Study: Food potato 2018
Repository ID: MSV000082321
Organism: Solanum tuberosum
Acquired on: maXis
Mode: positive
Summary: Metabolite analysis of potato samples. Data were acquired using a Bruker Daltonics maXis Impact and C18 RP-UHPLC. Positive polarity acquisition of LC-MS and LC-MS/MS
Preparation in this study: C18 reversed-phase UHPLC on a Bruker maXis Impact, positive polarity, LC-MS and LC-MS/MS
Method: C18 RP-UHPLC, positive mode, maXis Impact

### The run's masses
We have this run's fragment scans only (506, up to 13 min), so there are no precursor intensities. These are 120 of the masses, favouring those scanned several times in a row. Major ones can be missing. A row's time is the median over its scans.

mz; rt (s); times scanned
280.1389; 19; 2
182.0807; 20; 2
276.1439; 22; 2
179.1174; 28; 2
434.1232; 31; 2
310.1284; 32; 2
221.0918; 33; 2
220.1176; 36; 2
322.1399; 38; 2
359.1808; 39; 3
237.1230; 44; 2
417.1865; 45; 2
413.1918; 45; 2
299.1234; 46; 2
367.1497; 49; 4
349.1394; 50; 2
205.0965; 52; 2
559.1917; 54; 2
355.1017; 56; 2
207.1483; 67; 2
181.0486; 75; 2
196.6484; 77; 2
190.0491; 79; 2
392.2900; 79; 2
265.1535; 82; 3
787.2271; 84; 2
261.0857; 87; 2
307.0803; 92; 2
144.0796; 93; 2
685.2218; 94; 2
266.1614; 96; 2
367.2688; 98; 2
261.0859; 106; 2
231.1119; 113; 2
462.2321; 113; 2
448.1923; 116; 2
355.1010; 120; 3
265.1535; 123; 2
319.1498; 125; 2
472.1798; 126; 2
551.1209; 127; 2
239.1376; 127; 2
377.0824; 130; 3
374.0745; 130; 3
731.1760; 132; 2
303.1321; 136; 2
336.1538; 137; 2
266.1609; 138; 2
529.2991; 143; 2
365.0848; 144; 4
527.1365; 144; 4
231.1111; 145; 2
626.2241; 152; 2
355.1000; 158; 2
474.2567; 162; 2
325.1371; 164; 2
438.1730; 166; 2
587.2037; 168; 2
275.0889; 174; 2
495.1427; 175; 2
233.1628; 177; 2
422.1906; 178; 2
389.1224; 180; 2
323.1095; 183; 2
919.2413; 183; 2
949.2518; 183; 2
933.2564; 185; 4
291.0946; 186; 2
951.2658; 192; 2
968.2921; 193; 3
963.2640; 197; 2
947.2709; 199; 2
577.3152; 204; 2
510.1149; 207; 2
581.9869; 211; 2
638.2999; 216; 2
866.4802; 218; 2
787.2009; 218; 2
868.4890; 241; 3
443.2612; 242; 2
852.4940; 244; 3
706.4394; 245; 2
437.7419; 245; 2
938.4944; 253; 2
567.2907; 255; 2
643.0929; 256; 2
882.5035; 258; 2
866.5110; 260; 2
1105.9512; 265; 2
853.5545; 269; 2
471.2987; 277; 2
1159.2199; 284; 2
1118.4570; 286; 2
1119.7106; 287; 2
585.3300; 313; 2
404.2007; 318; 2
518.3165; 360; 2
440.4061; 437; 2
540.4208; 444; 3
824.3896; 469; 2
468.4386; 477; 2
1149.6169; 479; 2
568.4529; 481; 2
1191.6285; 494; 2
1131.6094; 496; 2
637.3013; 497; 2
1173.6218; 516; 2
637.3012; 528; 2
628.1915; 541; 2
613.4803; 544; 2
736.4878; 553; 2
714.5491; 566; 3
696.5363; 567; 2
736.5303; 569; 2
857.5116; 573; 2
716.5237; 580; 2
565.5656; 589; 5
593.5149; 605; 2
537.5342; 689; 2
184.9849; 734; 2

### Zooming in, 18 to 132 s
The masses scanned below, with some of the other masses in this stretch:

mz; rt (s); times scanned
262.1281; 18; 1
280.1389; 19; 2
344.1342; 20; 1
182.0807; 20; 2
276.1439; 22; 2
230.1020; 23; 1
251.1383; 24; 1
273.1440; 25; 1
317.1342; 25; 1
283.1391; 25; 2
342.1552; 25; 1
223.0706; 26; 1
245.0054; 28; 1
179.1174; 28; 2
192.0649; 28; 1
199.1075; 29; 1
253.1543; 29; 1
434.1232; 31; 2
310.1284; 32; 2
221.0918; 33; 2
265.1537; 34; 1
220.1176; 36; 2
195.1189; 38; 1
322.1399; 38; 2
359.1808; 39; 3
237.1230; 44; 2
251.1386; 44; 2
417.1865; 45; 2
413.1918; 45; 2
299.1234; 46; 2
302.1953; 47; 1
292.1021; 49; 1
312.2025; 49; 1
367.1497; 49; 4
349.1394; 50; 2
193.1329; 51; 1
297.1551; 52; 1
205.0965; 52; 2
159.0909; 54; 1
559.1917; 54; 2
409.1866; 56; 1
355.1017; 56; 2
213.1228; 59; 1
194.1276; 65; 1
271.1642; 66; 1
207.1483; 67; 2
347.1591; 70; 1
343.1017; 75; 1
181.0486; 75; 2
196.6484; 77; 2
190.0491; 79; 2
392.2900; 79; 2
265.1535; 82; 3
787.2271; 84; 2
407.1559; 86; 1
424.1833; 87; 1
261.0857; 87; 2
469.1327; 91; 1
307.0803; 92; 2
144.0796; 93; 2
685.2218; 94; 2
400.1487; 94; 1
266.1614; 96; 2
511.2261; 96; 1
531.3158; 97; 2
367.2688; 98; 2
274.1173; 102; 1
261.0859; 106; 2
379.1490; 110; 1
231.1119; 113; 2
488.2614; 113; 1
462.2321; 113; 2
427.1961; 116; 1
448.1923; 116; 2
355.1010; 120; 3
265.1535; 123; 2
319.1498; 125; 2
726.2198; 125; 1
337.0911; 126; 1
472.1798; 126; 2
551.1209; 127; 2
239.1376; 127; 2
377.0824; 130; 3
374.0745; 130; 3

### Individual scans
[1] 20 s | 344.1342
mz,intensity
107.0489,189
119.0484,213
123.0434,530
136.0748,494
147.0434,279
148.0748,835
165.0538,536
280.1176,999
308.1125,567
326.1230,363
[M+H]+ of C15H21NO8; probably N-Fructosyl tyrosine, O=C(O)C(Cc1ccc(O)cc1)NCC1(O)OC(CO)C(O)C1O or a near isomer. Confidence 0.81. Class: Carboxylic acids and derivatives.
Assigned peaks: 107.0489 = C7H7O+ | 119.0484 = C8H7O+ | 123.0434 = C7H7O2+ | 136.0748 = C8H10NO+ | 147.0434 = C9H7O2+ | 148.0748 = C9H10NO+ | 165.0538 = C9H9O3+ | 280.1176 = C14H18NO5+ (loss of CH2O2 + H2O) | 308.1125 = C15H18NO6+ (loss of 2 H2O) | 326.1230 = C15H20NO7+ (loss of H2O)
Ranked candidates for C15H21NO8 [M+H]+: 0.16 N-(1-deoxy-fructopyranos-1-yl)-tyrosine betaine, O=C(O)C(Cc1ccc(O)cc1)NCC1(O)OCC(O)C(O)C1O | 0.16 N-Fructosyl tyrosine, O=C(O)C(Cc1ccc(O)cc1)NCC1(O)OC(CO)C(O)C1O | 0.04 O=C(O)C(Cc1ccc(O)cc1)NCC(=O)C(O)C(O)C(O)CO | 0.64 not listed

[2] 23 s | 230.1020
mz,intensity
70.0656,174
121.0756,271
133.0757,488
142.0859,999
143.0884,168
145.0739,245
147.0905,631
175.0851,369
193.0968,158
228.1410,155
Best ion formula, uncertain: C10H16NO5+. Another ion of the same compound would help confirm this.

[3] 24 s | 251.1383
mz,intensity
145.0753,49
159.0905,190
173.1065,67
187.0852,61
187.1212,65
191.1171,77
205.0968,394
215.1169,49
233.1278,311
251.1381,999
C13H19N2O3+; most likely C13H18N2O3 as [M+H]+. No structure assigned. Confidence 0.75.
Assigned peaks: 145.0753 = C9H9N2+ | 159.0905 = C10H11N2+ (loss of C3H8O3) | 173.1065 = C11H13N2+ (loss of C2H6O3) | 187.0852 = C11H11N2O+ | 187.1212 = C12H15N2+ (loss of CH2O2 + H2O) | 191.1171 = C11H15N2O+ (loss of C2H4O2) | 205.0968 = C11H13N2O2+ (loss of C2H6O) | 215.1169 = C13H15N2O+ (loss of 2 H2O) | 233.1278 = C13H17N2O2+ (loss of H2O) | 251.1381 = precursor

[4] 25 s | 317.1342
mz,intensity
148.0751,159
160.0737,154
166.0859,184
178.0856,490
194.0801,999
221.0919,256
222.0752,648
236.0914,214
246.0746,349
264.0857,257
Best ion formula, uncertain: C13H21N2O7+. Confidence 0.61.
Assigned peaks: 148.0751 = C9H10NO+ | 160.0737 = C10H10NO+ | 166.0859 = C9H12NO2+ | 178.0856 = C10H12NO2+ | 194.0801 = C10H12NO3+ | 221.0919 = C11H13N2O3+ | 222.0752 = C11H12NO4+ | 236.0914 = C12H14NO4+ | 246.0746 = C13H12NO4+ | 264.0857 = C13H14NO5+ (loss of 2 H2O + NH3)

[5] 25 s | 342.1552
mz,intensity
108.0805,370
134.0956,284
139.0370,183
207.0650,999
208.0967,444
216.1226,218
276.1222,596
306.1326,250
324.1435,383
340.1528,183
Best ion formula, uncertain: C16H24NO7+. Confidence 0.54.
Assigned peaks: 108.0805 = C7H10N+ | 134.0956 = C9H12N+ | 139.0370 = C7H7O3+ | 207.0650 = C11H11O4+ | 208.0967 = C11H14NO3+ | 216.1226 = C10H18NO4+ | 276.1222 = C15H18NO4+ | 306.1326 = C16H20NO5+ (loss of 2 H2O) | 324.1435 = C16H22NO6+ (loss of H2O)

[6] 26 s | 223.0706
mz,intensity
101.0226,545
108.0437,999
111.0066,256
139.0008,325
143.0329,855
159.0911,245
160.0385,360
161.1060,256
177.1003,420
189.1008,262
Best ion formula, uncertain: C10H11N2O4+. This spectrum alone may not be enough to confirm it. Confidence 0.51.
Assigned peaks: 101.0226 = C4H5O3+ | 108.0437 = C6H6NO+ | 111.0066 = C5H3O3+ | 143.0329 = C6H7O4+ (loss of C4H4N2) | 160.0385 = C9H6NO2+ (loss of CH5NO2)

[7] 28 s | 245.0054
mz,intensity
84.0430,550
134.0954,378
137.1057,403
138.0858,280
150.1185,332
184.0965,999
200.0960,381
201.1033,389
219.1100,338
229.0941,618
No confident formula. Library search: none.

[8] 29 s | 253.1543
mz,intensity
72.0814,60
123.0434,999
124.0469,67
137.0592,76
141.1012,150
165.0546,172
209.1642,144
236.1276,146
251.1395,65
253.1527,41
[M+H]+ of C13H20N2O3; best candidate, uncertain: N-(4-aminobutyl)-3-(3,4-dihydroxyphenyl)propanimidic acid, NCCCCNC(=O)CCc1ccc(O)c(O)c1. Confidence 0.69. Class: Phenols.
Assigned peaks: 72.0814 = C4H10N+ | 123.0434 = C7H7O2+ | 137.0592 = C8H9O2+ | 141.1012 = C7H13N2O+ | 165.0546 = C9H9O3+ (loss of C4H12N2) | 209.1642 = C12H21N2O+ (loss of CO2) | 236.1276 = C13H18NO3+ (loss of NH3) | 253.1527 = precursor
Ranked candidates for C13H20N2O3 [M+H]+: 0.69 N-(4-aminobutyl)-3-(3,4-dihydroxyphenyl)propanimidic acid, NCCCCNC(=O)CCc1ccc(O)c(O)c1 | 0.31 not listed

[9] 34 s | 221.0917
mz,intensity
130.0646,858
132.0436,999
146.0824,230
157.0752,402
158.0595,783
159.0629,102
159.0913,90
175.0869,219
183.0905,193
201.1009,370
[M+H]+ of C11H12N2O3; best candidate, uncertain: Oxindolylalanine, NC(CC1C(=O)Nc2ccccc21)C(=O)O. Confidence 0.52.
Assigned peaks: 130.0646 = C9H8N+ (loss of C2H5NO3) | 132.0436 = C8H6NO+ (loss of C3H7NO2) | 157.0752 = C10H9N2+ (loss of CH2O2 + H2O) | 158.0595 = C10H8NO+ (loss of CH5NO2) | 159.0913 = C10H11N2+ (loss of CH2O3)
Ranked candidates for C11H12N2O3 [M+H]+: 0.52 Oxindolylalanine, NC(CC1C(=O)Nc2ccccc21)C(=O)O | 0.03 2-amino-3-(3-hydroxyindol-3-yl)propanoic acid, NC(CC1(O)C=Nc2ccccc21)C(=O)O | 0.03 NC1CC2(O)C(O)c3ccccc3N2C1=O (in silico) | 0.42 not listed

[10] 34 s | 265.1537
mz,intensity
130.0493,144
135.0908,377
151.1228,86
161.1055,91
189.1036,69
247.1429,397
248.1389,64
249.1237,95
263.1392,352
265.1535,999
C14H21N2O3+; most likely C14H20N2O3 as [M+H]+. No structure assigned. Confidence 0.86.
Assigned peaks: 130.0493 = C5H8NO3+ | 135.0908 = C8H11N2+ | 151.1228 = C9H15N2+ | 161.1055 = C10H13N2+ | 247.1429 = C14H19N2O2+ (loss of H2O) | 265.1535 = precursor

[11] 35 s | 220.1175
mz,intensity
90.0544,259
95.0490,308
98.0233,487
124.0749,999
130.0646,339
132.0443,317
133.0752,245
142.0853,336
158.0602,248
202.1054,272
Likely pantothenic acid, CC(C)(CO)C(O)C(=O)NCCC(=O)O (C9H17NO5, [M+H]+). Confidence 0.79.
Assigned peaks: 90.0544 = C3H8NO2+ | 95.0490 = C6H7O+ | 98.0233 = C4H4NO2+ | 124.0749 = C7H10NO+ | 130.0646 = C9H8N+ | 132.0443 = C8H6NO+ | 142.0853 = C7H12NO2+ (loss of C2H6O3) | 202.1054 = C9H16NO4+ (loss of H2O)
Ranked candidates for C9H17NO5 [M+H]+: 0.79 pantothenic acid, CC(C)(CO)C(O)C(=O)NCCC(=O)O | 0.03 3-[(3,5-dihydroxy-3-methylpentanoyl)amino]propanoic acid, CC(O)(CCO)CC(=O)NCCC(=O)O | 0.18 not listed

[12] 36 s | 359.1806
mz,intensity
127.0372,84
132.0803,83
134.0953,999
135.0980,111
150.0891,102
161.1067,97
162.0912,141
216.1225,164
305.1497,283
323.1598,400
C16H27N2O7+; most likely C16H26N2O7 as [M+H]+. No structure assigned. Confidence 0.82.
Assigned peaks: 127.0372 = C6H7O3+ | 132.0803 = C9H10N+ | 134.0953 = C9H12N+ | 150.0891 = C9H12NO+ | 161.1067 = C10H13N2+ | 162.0912 = C10H12NO+ | 216.1225 = C10H18NO4+ | 305.1497 = C16H21N2O4+ (loss of 3 H2O) | 323.1598 = C16H23N2O5+ (loss of 2 H2O)
Ranked candidates for C16H26N2O7 [M+H]+: 0.15 O=Cc1ccc(CO)n1CCCCNCC(=O)C(O)C(O)C(O)CO (in silico) | 0.85 not listed

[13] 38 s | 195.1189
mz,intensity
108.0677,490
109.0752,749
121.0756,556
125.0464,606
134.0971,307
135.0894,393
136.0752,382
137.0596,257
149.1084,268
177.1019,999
No confident formula. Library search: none.

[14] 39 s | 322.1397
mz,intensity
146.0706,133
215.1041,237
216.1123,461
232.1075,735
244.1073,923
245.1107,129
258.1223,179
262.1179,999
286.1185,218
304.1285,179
C15H20N3O5+; most likely C15H19N3O5 as [M+H]+. No structure assigned. Confidence 0.98.
Assigned peaks: 146.0706 = C8H8N3+ | 215.1041 = C14H15O2+ | 216.1123 = C12H14N3O+ | 258.1223 = C14H16N3O2+ (loss of CH2O2 + H2O) | 286.1185 = C15H16N3O3+ (loss of 2 H2O) | 304.1285 = C15H18N3O4+ (loss of H2O)

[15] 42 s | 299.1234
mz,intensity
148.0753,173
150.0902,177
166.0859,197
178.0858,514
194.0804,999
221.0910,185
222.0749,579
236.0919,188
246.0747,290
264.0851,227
Best ion formula, uncertain: C13H19N2O6+. Confidence 0.81.
Assigned peaks: 148.0753 = C9H10NO+ | 150.0902 = C9H12NO+ | 166.0859 = C9H12NO2+ | 178.0858 = C10H12NO2+ | 194.0804 = C10H12NO3+ | 221.0910 = C11H13N2O3+ (loss of C2H6O3) | 222.0749 = C11H12NO4+ (loss of C2H7NO2) | 236.0919 = C12H14NO4+ (loss of CH5NO2) | 246.0747 = C13H12NO4+ (loss of 2 H2O + NH3) | 264.0851 = C13H14NO5+ (loss of H2O + NH3)

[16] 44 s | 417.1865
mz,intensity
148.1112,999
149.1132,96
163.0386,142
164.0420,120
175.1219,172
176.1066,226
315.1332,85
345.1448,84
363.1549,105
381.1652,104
Precursor loses 2 H2O to 381.1652, 3 H2O to 363.1549. Fragments with one fitting formula: 148.1112 C10H14N+. No confident formula. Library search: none.

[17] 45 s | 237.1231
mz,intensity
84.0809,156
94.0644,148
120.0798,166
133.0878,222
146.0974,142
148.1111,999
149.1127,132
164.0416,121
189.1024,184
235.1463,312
C12H17N2O3+; most likely C12H16N2O3 as [M+H]+. No structure assigned. Confidence 0.76.
Assigned peaks: 84.0809 = C5H10N+ | 94.0644 = C6H8N+ | 120.0798 = C8H10N+ | 148.1111 = C10H14N+ (loss of C2H3NO3)

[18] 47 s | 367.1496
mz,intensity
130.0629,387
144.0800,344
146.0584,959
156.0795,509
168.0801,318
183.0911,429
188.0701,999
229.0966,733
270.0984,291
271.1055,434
[M+H]+ of C17H22N2O7; a weak lead is 1-beta-D-Glucopyranosyl-L-tryptophan, NC(Cc1cn(C2OC(CO)C(O)C(O)C2O)c2ccccc12)C(=O)O or something close to it. Confidence 0.51.
Assigned peaks: 130.0629 = C9H8N+ | 144.0800 = C10H10N+ | 146.0584 = C9H8NO+ | 156.0795 = C11H10N+ | 168.0801 = C12H10N+ | 183.0911 = C12H11N2+ | 188.0701 = C11H10NO2+ | 229.0966 = C13H13N2O2+ | 271.1055 = C15H15N2O3+
Ranked candidates for C17H22N2O7 [M+H]+: 0.19 1-beta-D-Glucopyranosyl-L-tryptophan, NC(Cc1cn(C2OC(CO)C(O)C(O)C2O)c2ccccc12)C(=O)O | 0.04 O=CC(NC(Cc1c[nH]c2ccccc12)C(=O)O)C(O)C(O)C(O)CO (in silico) | 0.77 not listed

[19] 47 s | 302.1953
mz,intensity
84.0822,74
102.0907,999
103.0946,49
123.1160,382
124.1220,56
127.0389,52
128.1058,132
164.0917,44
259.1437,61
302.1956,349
[M+H]+ of C15H27NO5; best candidate, uncertain: CC1(C)CC(OC(=O)CCC(=O)O)CC(C)(C)N1CCO. Confidence 0.63.
Assigned peaks: 102.0907 = C5H12NO+ | 123.1160 = C9H15+ | 127.0389 = C6H7O3+ | 128.1058 = C7H14NO+ | 164.0917 = C6H14NO4+ | 302.1956 = precursor
Ranked candidates for C15H27NO5 [M+H]+: 0.63 CC1(C)CC(OC(=O)CCC(=O)O)CC(C)(C)N1CCO | 0.05 CC1(C)CC(O)CC(C)(C)N1CCOC(=O)CCC(=O)O | 0.04 CCON1C(C)(C)CC(OC(=O)CCC(=O)O)CC1(C)C | 0.03 CC(O)N1C(C)(C)CC(OC(=O)CCC(=O)O)CC1(C)C | 0.25 not listed

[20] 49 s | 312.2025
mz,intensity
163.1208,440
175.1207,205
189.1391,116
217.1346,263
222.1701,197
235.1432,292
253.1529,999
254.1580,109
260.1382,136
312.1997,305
Best ion formula, uncertain: C14H26N5O3+. Confidence 0.59.
Assigned peaks: 163.1208 = C10H15N2+ | 175.1207 = C11H15N2+ | 222.1701 = C11H20N5+ (loss of C3H6O3) | 235.1432 = C13H19N2O2+ (loss of CH7N3O) | 253.1529 = C13H21N2O3+ (loss of CH5N3) | 312.1997 = precursor

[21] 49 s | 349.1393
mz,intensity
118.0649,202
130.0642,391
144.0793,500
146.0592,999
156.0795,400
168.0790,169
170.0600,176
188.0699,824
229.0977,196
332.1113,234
Appears at about the same time as scan 18, and together they fit one molecule, C17H22N2O7, as [M+H]+ there and [M+H-H2O]+ here. So this ion is probably C17H21N2O6+.
Assigned peaks: 118.0649 = C8H8N+ | 130.0642 = C9H8N+ | 144.0793 = C10H10N+ | 146.0592 = C9H8NO+ | 156.0795 = C11H10N+ | 168.0790 = C12H10N+ | 170.0600 = C11H8NO+ | 188.0699 = C11H10NO2+ | 332.1113 = C17H18NO6+ (loss of NH3)

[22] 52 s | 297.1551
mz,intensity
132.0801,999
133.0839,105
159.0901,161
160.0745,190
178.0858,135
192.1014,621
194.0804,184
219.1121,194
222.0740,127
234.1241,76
Fragments with one fitting formula: 159.0901 C10H11N2+, 132.0801 C9H10N+. Commonly read as 159.0901 (tryptophan immonium), though other structures fit. Formula candidates: C13H21N4O4+ 0.25. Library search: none.

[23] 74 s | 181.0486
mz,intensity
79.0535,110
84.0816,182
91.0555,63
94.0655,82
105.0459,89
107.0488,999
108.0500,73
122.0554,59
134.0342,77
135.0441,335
Precursor loses CH2O2 to 135.0441, C2H2O3 to 107.0488. Fragments with one fitting formula: 79.0535 C6H7+. No confident formula. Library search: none.

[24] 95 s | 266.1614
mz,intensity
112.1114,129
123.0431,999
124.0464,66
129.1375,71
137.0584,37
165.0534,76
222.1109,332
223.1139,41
Fragments with one fitting formula: 129.1375 C7H17N2+, 112.1114 C7H14N+. No confident formula. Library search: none.

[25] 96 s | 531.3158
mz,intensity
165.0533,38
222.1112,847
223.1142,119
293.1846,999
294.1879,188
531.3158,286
Likely Kukoamine A, O=C(CCc1ccc(O)c(O)c1)NCCCNCCCCNCCCNC(=O)CCc1ccc(O)c(O)c1 (C28H42N4O6, [M+H]+). Confidence 0.80. Class: Phenols.
Assigned peaks: 222.1112 = C12H16NO3+ from *CCCNC(=O)CCc1ccc(O)c(O)c1 | 293.1846 = C16H25N2O3+ from *CCCCNCCCNC(=O)CCc1ccc(O)c(O)c1 | 531.3158 = precursor
Ranked candidates for C28H42N4O6 [M+H]+: 0.80 Kukoamine A, O=C(CCc1ccc(O)c(O)c1)NCCCNCCCCNCCCNC(=O)CCc1ccc(O)c(O)c1 | 0.14 Kukoamine B, NCCCN(CCCCNCCCNC(=O)CCc1ccc(O)c(O)c1)C(=O)CCc1ccc(O)c(O)c1 | 0.06 not listed

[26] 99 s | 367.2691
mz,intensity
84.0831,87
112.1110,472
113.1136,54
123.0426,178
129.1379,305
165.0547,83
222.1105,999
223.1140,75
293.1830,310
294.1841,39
[M+H]+ of C19H34N4O3; a weak lead is NCCCNCCCCNCCCNC(=O)CCc1ccc(O)c(O)c1 or something close to it. Confidence 0.53. Class: Phenols.
Assigned peaks: 112.1110 = C7H14N+ | 123.0426 = C7H7O2+ | 129.1379 = C7H17N2+ | 165.0547 = C9H9O3+ | 222.1105 = C12H16NO3+ | 293.1830 = C16H25N2O3+ (loss of C3H10N2)
Ranked candidates for C19H34N4O3 [M+H]+: 0.45 NCCCNCCCCNCCCNC(=O)CCc1ccc(O)c(O)c1 | 0.05 NCCCNCCCCN(CCCN)C(=O)CCc1ccc(O)c(O)c1 | 0.50 not listed

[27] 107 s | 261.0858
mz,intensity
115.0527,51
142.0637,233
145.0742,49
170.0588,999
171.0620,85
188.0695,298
[M+H]+ of C13H12N2O4; best candidate, uncertain: O=C(O)C1Cc2c([nH]c3ccccc23)C(C(=O)O)N1. Confidence 0.59.
Assigned peaks: 115.0527 = C9H7+ | 142.0637 = C10H8N+ | 145.0742 = C9H9N2+ | 170.0588 = C11H8NO+ (loss of C2H5NO3) | 188.0695 = C11H10NO2+ (loss of C2H3NO2)
Ranked candidates for C13H12N2O4 [M+H]+: 0.59 O=C(O)C1Cc2c([nH]c3ccccc23)C(C(=O)O)N1 | 0.41 not listed

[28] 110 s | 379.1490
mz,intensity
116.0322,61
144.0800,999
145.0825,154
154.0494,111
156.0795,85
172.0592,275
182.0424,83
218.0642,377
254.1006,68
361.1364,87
C18H23N2O7+; most likely C18H22N2O7 as [M+H]+. No structure assigned. Confidence 0.90.
Assigned peaks: 116.0322 = C4H6NO3+ | 144.0800 = C10H10N+ | 154.0494 = C7H8NO3+ | 156.0795 = C11H10N+ | 172.0592 = C7H10NO4+ | 182.0424 = C8H8NO4+ | 218.0642 = C8H12NO6+ | 254.1006 = C12H16NO5+ | 361.1364 = C18H21N2O6+ (loss of H2O)

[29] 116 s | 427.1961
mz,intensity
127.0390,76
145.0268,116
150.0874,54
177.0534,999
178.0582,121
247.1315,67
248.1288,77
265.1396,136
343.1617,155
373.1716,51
Best ion formula, uncertain: C21H31O9+. A better scan would help confirm this. Confidence 0.64.
Assigned peaks: 127.0390 = C6H7O3+ | 145.0268 = C9H5O2+ | 177.0534 = C10H9O3+ | 247.1315 = C15H19O3+ | 265.1396 = C15H21O4+

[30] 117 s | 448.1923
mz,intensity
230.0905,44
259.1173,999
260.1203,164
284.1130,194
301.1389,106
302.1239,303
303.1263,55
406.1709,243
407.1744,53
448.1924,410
[M+H]+ of C19H25N7O6; best candidate, uncertain: NC1=NC2NCC(CNc3ccc(C(=O)NC(CCC(=O)O)C(=O)O)cc3)NC2C(=O)N1. Confidence 0.59.
Assigned peaks: 230.0905 = C12H12N3O2+ | 406.1709 = C18H24N5O6+ (loss of CH2N2) | 448.1924 = precursor
Ranked candidates for C19H25N7O6 [M+H]+: 0.59 NC1=NC2NCC(CNc3ccc(C(=O)NC(CCC(=O)O)C(=O)O)cc3)NC2C(=O)N1 | 0.41 not listed

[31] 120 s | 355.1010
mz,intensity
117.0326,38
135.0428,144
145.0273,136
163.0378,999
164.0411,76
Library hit: Chlorogenic Acid; C16H18O9; [M+H]+; Oc1cc(C=CC(=O)OC2CC(O)(C(=O)O)CC(O)C2O)ccc1O. Alternative with the same formula: Cryptochlorogenic acid (O=C(C=Cc1ccc(O)c(O)c1)OC1C(O)CC(O)(C(=O)O)CC1O).
Assigned peaks: 117.0326 = C8H5O+ | 135.0428 = C8H7O2+ | 145.0273 = C9H5O2+ | 163.0378 = C9H7O3+

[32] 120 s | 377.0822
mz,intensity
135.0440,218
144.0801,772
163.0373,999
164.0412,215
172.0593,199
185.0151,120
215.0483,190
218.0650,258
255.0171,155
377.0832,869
Chlorogenic Acid, O=C(C=Cc1ccc(O)c(O)c1)OC1CC(O)(C(=O)O)CC(O)C1O or a close isomer (C16H18O9, [M+Na]+).

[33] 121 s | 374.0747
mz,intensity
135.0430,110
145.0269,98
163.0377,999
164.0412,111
Formula candidates: C20H12N3O5+ 0.15. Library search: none.

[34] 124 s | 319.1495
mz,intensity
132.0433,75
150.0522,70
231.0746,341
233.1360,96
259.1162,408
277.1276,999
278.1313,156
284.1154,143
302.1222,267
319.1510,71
Best ion formula, uncertain: C14H19N6O3+. A better scan would help confirm this. Confidence 0.75.
Assigned peaks: 132.0433 = C8H6NO+ | 231.0746 = C12H11N2O3+ (loss of C2H8N4) | 233.1360 = C12H17N4O+ (loss of C2H2N2O2) | 259.1162 = C13H15N4O2+ (loss of CH4N2O) | 277.1276 = C13H17N4O3+ (loss of CH2N2) | 302.1222 = C14H16N5O3+ (loss of NH3) | 319.1510 = precursor

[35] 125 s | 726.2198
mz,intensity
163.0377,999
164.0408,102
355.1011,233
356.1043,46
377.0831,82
Appears at about the same time as scan 31, and together they fit one molecule, C16H18O9, as [M+H]+ there and [2M+NH4]+ here. [2M+NH4]+ of C16H18O9; a weak lead is Chlorogenic Acid, O=C(C=Cc1ccc(O)c(O)c1)OC1CC(O)(C(=O)O)CC(O)C1O or something close to it. Another ion of the same compound would help confirm this. Confidence 0.65.
Assigned peaks: 163.0377 = C9H7O3+ | 355.1011 = C16H19O9+ | 377.0831 = C18H17O9+

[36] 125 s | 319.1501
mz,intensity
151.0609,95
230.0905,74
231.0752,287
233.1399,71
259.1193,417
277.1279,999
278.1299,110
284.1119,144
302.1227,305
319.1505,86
Best ion formula, uncertain: C14H19N6O3+. Confidence 0.77.
Assigned peaks: 151.0609 = C6H7N4O+ | 230.0905 = C12H12N3O2+ (loss of C2H7N3O) | 231.0752 = C12H11N2O3+ (loss of C2H8N4) | 277.1279 = C13H17N4O3+ (loss of CH2N2) | 284.1119 = C14H14N5O2+ (loss of H2O + NH3) | 302.1227 = C14H16N5O3+ (loss of NH3) | 319.1505 = precursor

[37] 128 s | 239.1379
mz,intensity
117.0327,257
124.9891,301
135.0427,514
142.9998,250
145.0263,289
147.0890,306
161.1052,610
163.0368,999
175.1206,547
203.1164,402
C12H19N2O3+; most likely C12H18N2O3 as [M+H]+. No structure assigned. Confidence 0.93.
Assigned peaks: 117.0327 = C8H5O+ | 135.0427 = C8H7O2+ | 161.1052 = C10H13N2+ (loss of C2H6O3) | 175.1206 = C11H15N2+ (loss of CH2O2 + H2O) | 203.1164 = C12H15N2O+ (loss of 2 H2O)
Ranked candidates for C12H18N2O3 [M+H]+: 0.13 OCC(O)C(O)Cc1cnc2c(n1)CCCC2 (in silico) | 0.04 Cc1cc(C2CC(O)C(CO)O2)c(C)nc1N | 0.83 not listed

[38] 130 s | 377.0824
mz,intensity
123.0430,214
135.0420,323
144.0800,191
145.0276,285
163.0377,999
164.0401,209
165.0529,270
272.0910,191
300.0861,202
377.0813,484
[M+Na]+ of C16H18O9; probably Chlorogenic Acid, O=C(C=Cc1ccc(O)c(O)c1)OC1CC(O)(C(=O)O)CC(O)C1O or a near isomer. Confidence 0.81.
Assigned peaks: 123.0430 = C7H7O2+ | 135.0420 = C8H7O2+ | 145.0276 = C9H5O2+ | 163.0377 = C9H7O3+ | 165.0529 = C9H9O3+ | 377.0813 = precursor
Ranked candidates for C16H18O9 [M+Na]+: 0.22 Chlorogenic Acid, O=C(C=Cc1ccc(O)c(O)c1)OC1CC(O)(C(=O)O)CC(O)C1O | 0.09 1-Caffeoylquinic acid, O=C(C=Cc1ccc(O)c(O)c1)OC1(C(=O)O)CC(O)C(O)C(O)C1 | 0.06 Cryptochlorogenic acid, O=C(C=Cc1ccc(O)c(O)c1)OC1C(O)CC(O)(C(=O)O)CC1O | 0.04 O=C(C=Cc1ccc(O)c(O)c1)OC(=O)C1(O)CC(O)C(O)C(O)C1 | 0.59 not listed

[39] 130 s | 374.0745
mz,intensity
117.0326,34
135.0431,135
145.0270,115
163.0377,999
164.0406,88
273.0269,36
No confident formula. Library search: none.

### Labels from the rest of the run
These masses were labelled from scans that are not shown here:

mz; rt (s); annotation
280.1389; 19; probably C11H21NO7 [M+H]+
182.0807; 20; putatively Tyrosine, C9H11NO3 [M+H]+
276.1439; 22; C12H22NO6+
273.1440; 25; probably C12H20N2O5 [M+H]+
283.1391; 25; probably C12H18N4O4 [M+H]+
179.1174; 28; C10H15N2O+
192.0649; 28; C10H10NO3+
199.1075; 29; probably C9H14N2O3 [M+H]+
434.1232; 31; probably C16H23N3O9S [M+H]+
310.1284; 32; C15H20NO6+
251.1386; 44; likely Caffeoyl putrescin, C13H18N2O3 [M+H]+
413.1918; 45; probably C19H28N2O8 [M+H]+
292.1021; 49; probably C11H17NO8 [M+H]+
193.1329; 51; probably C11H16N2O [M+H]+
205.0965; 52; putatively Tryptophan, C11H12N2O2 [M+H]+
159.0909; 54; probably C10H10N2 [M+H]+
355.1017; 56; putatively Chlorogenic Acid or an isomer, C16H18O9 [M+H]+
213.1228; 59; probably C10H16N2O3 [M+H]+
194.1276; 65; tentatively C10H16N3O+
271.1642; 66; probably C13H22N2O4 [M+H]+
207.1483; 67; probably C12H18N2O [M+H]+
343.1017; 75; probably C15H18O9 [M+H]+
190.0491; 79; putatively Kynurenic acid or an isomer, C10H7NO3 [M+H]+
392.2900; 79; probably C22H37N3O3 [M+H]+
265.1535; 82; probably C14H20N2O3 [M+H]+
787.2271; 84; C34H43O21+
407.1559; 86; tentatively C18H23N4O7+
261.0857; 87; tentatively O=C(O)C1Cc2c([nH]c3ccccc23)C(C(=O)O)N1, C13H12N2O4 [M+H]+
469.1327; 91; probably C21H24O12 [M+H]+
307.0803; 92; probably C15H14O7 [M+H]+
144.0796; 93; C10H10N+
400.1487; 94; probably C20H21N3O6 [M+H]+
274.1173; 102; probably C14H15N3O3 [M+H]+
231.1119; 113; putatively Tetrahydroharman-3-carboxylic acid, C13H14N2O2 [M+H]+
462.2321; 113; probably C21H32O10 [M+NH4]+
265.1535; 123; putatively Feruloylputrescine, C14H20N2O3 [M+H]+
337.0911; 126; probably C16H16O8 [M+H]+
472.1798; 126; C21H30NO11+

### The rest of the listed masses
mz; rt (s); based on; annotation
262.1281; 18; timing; probably [M+H-H2O]+ of the molecule that gives 280.1389 (C11H21NO7)
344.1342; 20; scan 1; likely N-Fructosyl tyrosine or an isomer, C15H21NO8 [M+H]+
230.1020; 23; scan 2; tentatively C10H16NO5+
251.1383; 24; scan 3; probably C13H18N2O3 [M+H]+
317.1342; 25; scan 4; tentatively C13H21N2O7+
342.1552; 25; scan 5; tentatively C16H24NO7+
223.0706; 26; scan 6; tentatively C10H11N2O4+
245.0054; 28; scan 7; unlabelled
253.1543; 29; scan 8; tentatively N-(4-aminobutyl)-3-(3,4-dihydroxyphenyl)propanimidic acid, C13H20N2O3 [M+H]+
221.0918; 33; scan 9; tentatively Oxindolylalanine, C11H12N2O3 [M+H]+
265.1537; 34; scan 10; probably C14H20N2O3 [M+H]+
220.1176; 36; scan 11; likely pantothenic acid, C9H17NO5 [M+H]+
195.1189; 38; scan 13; unlabelled
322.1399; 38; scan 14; probably C15H19N3O5 [M+H]+
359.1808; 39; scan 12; probably C16H26N2O7 [M+H]+
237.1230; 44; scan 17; probably C12H16N2O3 [M+H]+
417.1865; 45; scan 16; unlabelled
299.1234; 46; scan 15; tentatively C13H19N2O6+
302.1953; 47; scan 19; tentatively CC1(C)CC(OC(=O)CCC(=O)O)CC(C)(C)N1CCO, C15H27NO5 [M+H]+, usually a lab contaminant
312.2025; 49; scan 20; tentatively C14H26N5O3+
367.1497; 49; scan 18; tentatively 1-beta-D-Glucopyranosyl-L-tryptophan or an isomer, C17H22N2O7 [M+H]+
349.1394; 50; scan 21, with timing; probably [M+H-H2O]+ of the molecule that gives 367.1497 (tentatively 1-beta-D-Glucopyranosyl-L-tryptophan or an isomer)
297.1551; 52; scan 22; unlabelled
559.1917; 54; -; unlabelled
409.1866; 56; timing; probably [2M+H]+ of the molecule that gives 205.0965 (putatively Tryptophan)
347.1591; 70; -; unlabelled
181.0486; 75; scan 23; unlabelled
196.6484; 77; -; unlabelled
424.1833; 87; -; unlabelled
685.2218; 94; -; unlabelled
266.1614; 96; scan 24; unlabelled
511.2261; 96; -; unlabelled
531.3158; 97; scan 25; likely Kukoamine A, C28H42N4O6 [M+H]+
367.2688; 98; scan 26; tentatively NCCCNCCCCNCCCNC(=O)CCc1ccc(O)c(O)c1 or an isomer, C19H34N4O3 [M+H]+
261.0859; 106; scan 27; tentatively O=C(O)C1Cc2c([nH]c3ccccc23)C(C(=O)O)N1, C13H12N2O4 [M+H]+
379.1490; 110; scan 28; probably C18H22N2O7 [M+H]+
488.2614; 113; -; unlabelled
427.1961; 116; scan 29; tentatively C21H31O9+
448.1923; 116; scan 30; tentatively NC1=NC2NCC(CNc3ccc(C(=O)NC(CCC(=O)O)C(=O)O)cc3)NC2C(=O)N1, C19H25N7O6 [M+H]+
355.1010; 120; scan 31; putatively Chlorogenic Acid or an isomer, C16H18O9 [M+H]+
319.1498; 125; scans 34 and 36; tentatively C14H19N6O3+
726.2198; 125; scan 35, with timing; probably [2M+NH4]+ of the molecule that gives 355.1010 (putatively Chlorogenic Acid or an isomer)
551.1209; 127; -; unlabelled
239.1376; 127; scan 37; probably C12H18N2O3 [M+H]+
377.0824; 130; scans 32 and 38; likely Chlorogenic Acid or an isomer, C16H18O9 [M+Na]+
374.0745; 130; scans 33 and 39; unlabelled

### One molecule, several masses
- At 19 s, 2 masses probably come from one molecule, C11H21NO7: 280.1389 [M+H]+ and 262.1281 [M+H-H2O]+.
- At 49 s, 2 masses probably come from one molecule, tentatively 1-beta-D-Glucopyranosyl-L-tryptophan or an isomer (C17H22N2O7): 367.1497 [M+H]+ and 349.1394 [M+H-H2O]+.
- At 52 s, 2 masses probably come from one molecule, putatively Tryptophan (C11H12N2O2): 205.0965 [M+H]+ and 409.1866 [2M+H]+.
- At 120 s, 2 masses probably come from one molecule, putatively Chlorogenic Acid or an isomer (C16H18O9): 355.1010 [M+H]+ and 726.2198 [2M+NH4]+.